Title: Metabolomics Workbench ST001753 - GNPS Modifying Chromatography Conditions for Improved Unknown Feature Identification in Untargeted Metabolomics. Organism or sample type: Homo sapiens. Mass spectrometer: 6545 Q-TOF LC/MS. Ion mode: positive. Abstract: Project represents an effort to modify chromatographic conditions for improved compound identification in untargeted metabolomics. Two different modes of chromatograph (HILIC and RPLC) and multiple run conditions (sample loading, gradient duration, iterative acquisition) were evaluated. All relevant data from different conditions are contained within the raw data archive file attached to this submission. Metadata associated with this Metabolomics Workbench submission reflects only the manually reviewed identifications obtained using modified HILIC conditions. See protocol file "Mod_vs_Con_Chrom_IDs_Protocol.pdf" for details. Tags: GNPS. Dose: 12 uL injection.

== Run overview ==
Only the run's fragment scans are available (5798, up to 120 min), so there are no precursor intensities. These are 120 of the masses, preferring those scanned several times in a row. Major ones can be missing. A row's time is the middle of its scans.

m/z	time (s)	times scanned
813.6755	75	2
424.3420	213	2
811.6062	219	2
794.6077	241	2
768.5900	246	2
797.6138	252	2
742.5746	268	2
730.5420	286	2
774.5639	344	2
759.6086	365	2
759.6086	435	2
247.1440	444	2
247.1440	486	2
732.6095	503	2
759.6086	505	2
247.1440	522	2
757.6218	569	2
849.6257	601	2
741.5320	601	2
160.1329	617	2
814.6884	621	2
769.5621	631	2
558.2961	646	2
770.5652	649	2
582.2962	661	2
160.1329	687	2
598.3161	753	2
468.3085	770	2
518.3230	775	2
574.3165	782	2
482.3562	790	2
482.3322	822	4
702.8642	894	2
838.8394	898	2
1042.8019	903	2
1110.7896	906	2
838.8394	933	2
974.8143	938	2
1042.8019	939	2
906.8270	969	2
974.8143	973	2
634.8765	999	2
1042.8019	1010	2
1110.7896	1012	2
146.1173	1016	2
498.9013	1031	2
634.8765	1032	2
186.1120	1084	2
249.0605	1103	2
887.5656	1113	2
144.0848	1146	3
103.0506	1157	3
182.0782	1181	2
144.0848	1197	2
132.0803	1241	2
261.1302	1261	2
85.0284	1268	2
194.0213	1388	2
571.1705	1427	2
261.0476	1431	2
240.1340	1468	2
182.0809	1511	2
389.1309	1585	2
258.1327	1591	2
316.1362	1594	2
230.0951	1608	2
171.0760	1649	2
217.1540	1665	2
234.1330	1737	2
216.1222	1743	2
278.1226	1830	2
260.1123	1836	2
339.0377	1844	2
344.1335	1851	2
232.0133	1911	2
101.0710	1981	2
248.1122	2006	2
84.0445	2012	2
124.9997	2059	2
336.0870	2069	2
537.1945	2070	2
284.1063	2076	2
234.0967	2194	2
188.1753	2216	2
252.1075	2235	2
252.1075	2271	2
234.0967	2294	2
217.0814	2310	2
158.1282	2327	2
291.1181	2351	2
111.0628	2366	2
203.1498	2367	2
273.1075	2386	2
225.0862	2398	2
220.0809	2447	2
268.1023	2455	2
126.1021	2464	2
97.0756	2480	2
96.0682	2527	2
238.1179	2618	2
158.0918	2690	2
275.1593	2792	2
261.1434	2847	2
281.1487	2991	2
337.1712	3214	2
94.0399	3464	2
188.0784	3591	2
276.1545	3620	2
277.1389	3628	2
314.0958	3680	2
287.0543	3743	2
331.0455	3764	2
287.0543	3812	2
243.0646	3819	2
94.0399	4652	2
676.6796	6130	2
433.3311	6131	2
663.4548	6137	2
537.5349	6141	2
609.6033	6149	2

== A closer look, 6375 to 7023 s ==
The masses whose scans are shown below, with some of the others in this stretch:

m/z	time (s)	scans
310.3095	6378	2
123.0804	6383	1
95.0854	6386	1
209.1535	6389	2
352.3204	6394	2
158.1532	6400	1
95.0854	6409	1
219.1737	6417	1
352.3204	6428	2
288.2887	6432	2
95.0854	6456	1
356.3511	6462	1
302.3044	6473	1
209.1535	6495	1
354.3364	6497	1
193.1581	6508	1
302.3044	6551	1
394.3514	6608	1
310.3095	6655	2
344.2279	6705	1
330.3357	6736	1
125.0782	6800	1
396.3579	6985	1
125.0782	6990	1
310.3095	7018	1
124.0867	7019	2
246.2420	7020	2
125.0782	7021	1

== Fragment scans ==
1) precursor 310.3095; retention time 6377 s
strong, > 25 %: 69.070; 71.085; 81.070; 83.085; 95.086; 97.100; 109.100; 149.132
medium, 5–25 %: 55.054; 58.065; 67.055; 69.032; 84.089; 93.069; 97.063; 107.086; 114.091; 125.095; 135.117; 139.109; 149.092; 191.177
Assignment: C20H40NO+; most likely C20H39NO as [M+H]+. No structure assigned. (p = 0.85).
Assigned peaks: m/z 55.054 C4H7+; m/z 58.065 C3H8N+; m/z 67.055 C5H7+; m/z 69.070 C5H9+; m/z 71.085 C5H11+; m/z 81.070 C6H9+; m/z 83.085 C6H11+; m/z 93.069 C7H9+; m/z 95.086 C7H11+; m/z 97.100 C7H13+; m/z 107.086 C8H11+; m/z 109.100 C8H13+; m/z 114.091 C6H12NO+; m/z 125.095 C8H13O+; m/z 135.117 C10H15+; m/z 149.132 C11H17+

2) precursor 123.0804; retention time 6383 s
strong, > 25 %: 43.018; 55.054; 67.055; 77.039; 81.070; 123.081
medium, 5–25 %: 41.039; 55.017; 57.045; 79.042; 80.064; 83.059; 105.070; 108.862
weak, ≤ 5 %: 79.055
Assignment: Composition C8H11O+; not identified further. (p = 1.00).
Assigned peaks: m/z 41.039 C3H5+ (C5H6O lost); m/z 43.018 C2H3O+ (C6H8 lost); m/z 55.054 C4H7+ (C4H4O lost); m/z 67.055 C5H7+ (C3H4O lost); m/z 77.039 C6H5+ (C2H6O lost); m/z 81.070 C6H9+ (C2H2O lost); m/z 105.070 C8H9+ (H2O lost); m/z 123.081 C8H11O+ precursor

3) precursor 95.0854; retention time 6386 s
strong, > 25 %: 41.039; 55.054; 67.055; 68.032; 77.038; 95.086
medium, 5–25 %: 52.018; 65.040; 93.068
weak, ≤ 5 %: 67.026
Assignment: Composition C7H11+; not identified further. (p = 1.00).
Assigned peaks: m/z 41.039 C3H5+ (C4H6 lost); m/z 55.054 C4H7+ (C3H4 lost); m/z 65.040 C5H5+ (C2H6 lost); m/z 67.055 C5H7+ (C2H4 lost); m/z 95.086 C7H11+ precursor

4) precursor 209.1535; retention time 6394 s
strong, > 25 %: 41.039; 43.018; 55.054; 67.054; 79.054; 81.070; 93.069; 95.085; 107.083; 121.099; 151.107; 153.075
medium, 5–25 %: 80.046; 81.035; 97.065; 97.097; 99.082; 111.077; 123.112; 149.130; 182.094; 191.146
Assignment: Composition C13H21O2+; not identified further. (p = 1.00).
Assigned peaks: m/z 41.039 C3H5+; m/z 43.018 C2H3O+; m/z 55.054 C4H7+; m/z 67.054 C5H7+; m/z 79.054 C6H7+; m/z 81.070 C6H9+; m/z 95.085 C7H11+; m/z 97.065 C6H9O+
Chance of each structure for C13H20O2 [M+H]+: 0.33 CC(=O)C=CC12OC1(C)CCCC2(C)C; 0.05 Isobornyl acrylate, C=CC(=O)OC1CC2CCC1(C)C2(C)C; 0.62 none of these

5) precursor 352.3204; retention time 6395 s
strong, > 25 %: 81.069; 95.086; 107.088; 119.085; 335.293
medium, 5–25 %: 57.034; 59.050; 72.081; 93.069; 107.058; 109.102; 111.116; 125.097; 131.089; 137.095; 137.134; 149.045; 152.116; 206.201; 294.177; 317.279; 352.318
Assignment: Composition C22H42NO2+; not identified further. (p = 0.93).
Assigned peaks: m/z 57.034 C3H5O+; m/z 59.050 C3H7O+; m/z 72.081 C4H10N+; m/z 81.069 C6H9+; m/z 93.069 C7H9+; m/z 95.086 C7H11+; m/z 111.116 C8H15+; m/z 119.085 C9H11+; m/z 125.097 C8H13O+; m/z 137.095 C9H13O+; m/z 335.293 C22H39O2+ (NH3 lost); m/z 352.318 C22H42NO2+ precursor

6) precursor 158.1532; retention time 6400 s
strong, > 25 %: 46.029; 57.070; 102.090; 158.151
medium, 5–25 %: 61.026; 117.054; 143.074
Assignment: C9H20NO+; most likely C9H19NO as [M+H]+. No structure assigned. (p = 0.97).
Assigned peaks: m/z 46.029 CH4NO+; m/z 57.070 C4H9+; m/z 102.090 C5H12NO+ (C4H8 lost)

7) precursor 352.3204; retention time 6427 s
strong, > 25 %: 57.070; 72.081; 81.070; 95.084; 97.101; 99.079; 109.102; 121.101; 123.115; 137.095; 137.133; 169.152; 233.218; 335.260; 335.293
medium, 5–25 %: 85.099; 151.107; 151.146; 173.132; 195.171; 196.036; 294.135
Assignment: Composition C22H42NO2+; not identified further. (p = 1.00).
Assigned peaks: m/z 57.070 C4H9+; m/z 81.070 C6H9+; m/z 95.084 C7H11+; m/z 97.101 C7H13+; m/z 109.102 C8H13+; m/z 121.101 C9H13+; m/z 137.095 C9H13O+; m/z 137.133 C10H17+; m/z 173.132 C13H17+; m/z 335.293 C22H39O2+ (NH3 lost)

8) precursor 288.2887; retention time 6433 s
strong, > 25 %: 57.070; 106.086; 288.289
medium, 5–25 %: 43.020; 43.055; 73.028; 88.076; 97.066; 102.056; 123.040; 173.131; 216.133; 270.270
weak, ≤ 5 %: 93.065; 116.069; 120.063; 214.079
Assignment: Composition C17H38NO2+; not identified further. (p = 1.00).
Assigned peaks: m/z 43.055 C3H7+; m/z 57.070 C4H9+; m/z 73.028 C3H5O2+; m/z 97.066 C6H9O+; m/z 288.289 C17H38NO2+ precursor

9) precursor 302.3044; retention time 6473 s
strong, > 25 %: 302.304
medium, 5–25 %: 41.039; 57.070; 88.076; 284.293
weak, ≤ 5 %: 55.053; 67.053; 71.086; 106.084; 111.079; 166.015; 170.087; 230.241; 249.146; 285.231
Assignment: Composition C18H40NO2+; not identified further. (p = 1.00).
Assigned peaks: m/z 41.039 C3H5+; m/z 55.053 C4H7+; m/z 57.070 C4H9+; m/z 71.086 C5H11+; m/z 88.076 C4H10NO+; m/z 284.293 C18H38NO+ (H2O lost); m/z 302.304 C18H40NO2+ precursor

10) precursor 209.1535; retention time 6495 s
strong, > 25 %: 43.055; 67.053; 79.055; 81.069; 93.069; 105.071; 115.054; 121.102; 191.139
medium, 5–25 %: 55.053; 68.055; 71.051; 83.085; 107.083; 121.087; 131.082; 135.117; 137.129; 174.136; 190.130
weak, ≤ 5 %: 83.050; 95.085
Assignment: Composition C13H21O2+; not identified further. (p = 1.00).
Assigned peaks: m/z 43.055 C3H7+; m/z 55.053 C4H7+; m/z 79.055 C6H7+; m/z 81.069 C6H9+; m/z 83.050 C5H7O+; m/z 83.085 C6H11+; m/z 93.069 C7H9+; m/z 105.071 C8H9+; m/z 135.117 C10H15+ (C3H6O2 lost)

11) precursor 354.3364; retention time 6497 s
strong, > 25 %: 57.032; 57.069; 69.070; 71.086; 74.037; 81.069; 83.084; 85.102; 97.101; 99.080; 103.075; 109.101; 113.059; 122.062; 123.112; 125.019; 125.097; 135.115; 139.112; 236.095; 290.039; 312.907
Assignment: Tentative formulas, best first: C22H44NO2+, score 0.67. If right, neutral C22H43NO2, [M+H]+. Under C22H44NO2+: fragments: 139.112 C9H15O+, 125.097 C8H13O+, 113.059 C6H9O2+, 109.101 C8H13+, 103.075 C5H11O2+, 99.080 C6H11O+, 97.101 C7H13+, 85.102 C6H13+, 71.086 C5H11+, 69.070 C5H9+, 57.069 C4H9+. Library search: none.

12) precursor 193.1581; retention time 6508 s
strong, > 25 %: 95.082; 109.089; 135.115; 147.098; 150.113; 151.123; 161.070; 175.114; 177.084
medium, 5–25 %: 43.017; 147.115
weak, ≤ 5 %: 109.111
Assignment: Ion formula probably C13H21O+. Some main peaks are unassigned, so the spectrum may be mixed.

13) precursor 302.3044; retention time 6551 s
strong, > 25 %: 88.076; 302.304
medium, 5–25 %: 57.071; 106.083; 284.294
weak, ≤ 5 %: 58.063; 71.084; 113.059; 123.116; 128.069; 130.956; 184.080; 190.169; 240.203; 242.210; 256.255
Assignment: Composition C18H40NO2+; not identified further. (p = 1.00).
Assigned peaks: m/z 57.071 C4H9+; m/z 88.076 C4H10NO+; m/z 123.116 C9H15+; m/z 284.294 C18H38NO+ (H2O lost); m/z 302.304 C18H40NO2+ precursor

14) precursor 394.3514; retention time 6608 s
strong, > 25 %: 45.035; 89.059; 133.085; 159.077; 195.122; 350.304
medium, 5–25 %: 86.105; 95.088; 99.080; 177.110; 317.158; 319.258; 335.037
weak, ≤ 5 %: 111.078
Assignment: Ion formula probably C21H48NO5+. The call may need more than this one scan. (p = 0.65).
Assigned peaks: m/z 99.080 C6H11O+; m/z 195.122 C8H19O5+

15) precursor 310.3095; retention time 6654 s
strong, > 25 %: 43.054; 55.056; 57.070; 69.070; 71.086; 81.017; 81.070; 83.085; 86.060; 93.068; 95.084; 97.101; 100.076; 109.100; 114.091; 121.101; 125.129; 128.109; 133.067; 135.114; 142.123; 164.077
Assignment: Composition C20H40NO+; not identified further. (p = 0.91).
Assigned peaks: m/z 43.054 C3H7+; m/z 57.070 C4H9+; m/z 69.070 C5H9+; m/z 71.086 C5H11+; m/z 81.070 C6H9+; m/z 83.085 C6H11+; m/z 86.060 C4H8NO+; m/z 97.101 C7H13+; m/z 100.076 C5H10NO+; m/z 109.100 C8H13+; m/z 114.091 C6H12NO+; m/z 121.101 C9H13+; m/z 142.123 C8H16NO+

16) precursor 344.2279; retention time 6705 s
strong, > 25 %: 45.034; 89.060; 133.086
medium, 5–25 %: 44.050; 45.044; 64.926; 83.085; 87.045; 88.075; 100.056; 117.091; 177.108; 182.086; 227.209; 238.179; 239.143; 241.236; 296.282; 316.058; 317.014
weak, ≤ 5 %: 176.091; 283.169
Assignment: Composition C14H34NO8+; not identified further. (p = 0.99). Class: Organooxygen compounds.
Assigned peaks: m/z 45.034 C2H5O+; m/z 83.085 C6H11+; m/z 89.060 C4H9O2+; m/z 117.091 C6H13O2+; m/z 133.086 C6H13O3+

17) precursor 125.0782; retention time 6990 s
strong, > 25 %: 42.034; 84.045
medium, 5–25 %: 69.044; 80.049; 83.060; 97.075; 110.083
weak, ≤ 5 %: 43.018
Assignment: Small ions: 42.034 C2H4N+. Formula: undetermined. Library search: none.

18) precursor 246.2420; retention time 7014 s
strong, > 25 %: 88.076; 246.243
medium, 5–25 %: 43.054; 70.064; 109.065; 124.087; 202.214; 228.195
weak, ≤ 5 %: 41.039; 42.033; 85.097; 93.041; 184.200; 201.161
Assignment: Composition C14H32NO2+; not identified further. (p = 0.98). Class: Fatty Acyls.
Assigned peaks: m/z 41.039 C3H5+; m/z 43.054 C3H7+; m/z 246.243 C14H32NO2+ precursor

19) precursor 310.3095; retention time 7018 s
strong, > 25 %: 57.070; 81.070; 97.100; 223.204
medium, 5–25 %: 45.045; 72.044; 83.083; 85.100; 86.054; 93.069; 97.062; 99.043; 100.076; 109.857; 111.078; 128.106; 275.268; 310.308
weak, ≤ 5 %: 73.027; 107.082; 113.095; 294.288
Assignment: Composition C20H40NO+; not identified further. (p = 0.94).
Assigned peaks: m/z 57.070 C4H9+; m/z 72.044 C3H6NO+; m/z 81.070 C6H9+; m/z 97.100 C7H13+; m/z 100.076 C5H10NO+; m/z 113.095 C7H13O+; m/z 310.308 C20H40NO+ precursor

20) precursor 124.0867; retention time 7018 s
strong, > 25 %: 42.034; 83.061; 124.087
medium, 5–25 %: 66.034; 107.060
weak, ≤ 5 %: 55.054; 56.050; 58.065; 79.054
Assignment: Composition C6H10N3+; not identified further. (p = 1.00).
Assigned peaks: m/z 42.034 C2H4N+ (C4H6N2 lost); m/z 55.054 C4H7+ (C2H3N3 lost); m/z 56.050 C3H6N+ (C3H4N2 lost); m/z 58.065 C3H8N+ (C3H2N2 lost); m/z 66.034 C4H4N+ (C2H6N2 lost); m/z 83.061 C4H7N2+ (C2H3N lost); m/z 107.060 C6H7N2+ (NH3 lost); m/z 124.087 C6H10N3+ precursor

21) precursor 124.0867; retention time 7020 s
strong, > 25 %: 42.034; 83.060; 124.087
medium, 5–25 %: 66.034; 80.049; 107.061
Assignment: Composition C6H10N3+; not identified further. (p = 1.00).
Assigned peaks: m/z 42.034 C2H4N+ (C4H6N2 lost); m/z 66.034 C4H4N+ (C2H6N2 lost); m/z 80.049 C5H6N+ (CH4N2 lost); m/z 83.060 C4H7N2+ (C2H3N lost); m/z 107.061 C6H7N2+ (NH3 lost); m/z 124.087 C6H10N3+ precursor

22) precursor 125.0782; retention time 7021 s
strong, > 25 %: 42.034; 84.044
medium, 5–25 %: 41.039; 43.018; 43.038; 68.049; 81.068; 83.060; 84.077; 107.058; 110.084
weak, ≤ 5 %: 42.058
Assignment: Formula: undetermined. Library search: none.

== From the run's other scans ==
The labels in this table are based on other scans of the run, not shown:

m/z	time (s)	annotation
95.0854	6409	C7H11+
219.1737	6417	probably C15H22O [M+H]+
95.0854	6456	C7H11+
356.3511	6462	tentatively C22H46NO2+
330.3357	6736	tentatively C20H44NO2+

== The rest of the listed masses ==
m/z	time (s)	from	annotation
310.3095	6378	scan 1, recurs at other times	probably C20H39NO [M+H]+ (perhaps background, or a peak's tail)
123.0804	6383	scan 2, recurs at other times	C8H11O+ (perhaps background, or a peak's tail)
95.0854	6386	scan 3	C7H11+
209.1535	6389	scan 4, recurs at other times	C13H21O2+ (perhaps background, or a peak's tail)
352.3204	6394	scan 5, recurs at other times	C22H42NO2+ (perhaps background, or a peak's tail)
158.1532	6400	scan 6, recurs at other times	probably C9H19NO [M+H]+ (perhaps background, or a peak's tail)
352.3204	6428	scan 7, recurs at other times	C22H42NO2+ (perhaps background, or a peak's tail)
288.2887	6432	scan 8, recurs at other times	C17H38NO2+ (perhaps background, or a peak's tail)
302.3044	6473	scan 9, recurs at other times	C18H40NO2+ (perhaps background, or a peak's tail)
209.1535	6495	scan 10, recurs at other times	C13H21O2+ (perhaps background, or a peak's tail)
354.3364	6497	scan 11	not assigned
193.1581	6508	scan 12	tentatively C13H21O+ (the spectrum may be mixed)
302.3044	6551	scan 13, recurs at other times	C18H40NO2+ (perhaps background, or a peak's tail)
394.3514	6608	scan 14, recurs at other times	tentatively C21H48NO5+ (perhaps background, or a peak's tail)
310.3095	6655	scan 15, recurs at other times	C20H40NO+ (perhaps background, or a peak's tail)
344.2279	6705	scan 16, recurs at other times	C14H34NO8+ (perhaps background, or a peak's tail)
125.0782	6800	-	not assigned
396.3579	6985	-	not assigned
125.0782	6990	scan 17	not assigned
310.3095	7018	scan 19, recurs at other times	C20H40NO+ (perhaps background, or a peak's tail)
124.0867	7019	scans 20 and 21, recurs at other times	C6H10N3+ (perhaps background, or a peak's tail)
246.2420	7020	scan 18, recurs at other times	C14H32NO2+ (perhaps background, or a peak's tail)
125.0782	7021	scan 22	not assigned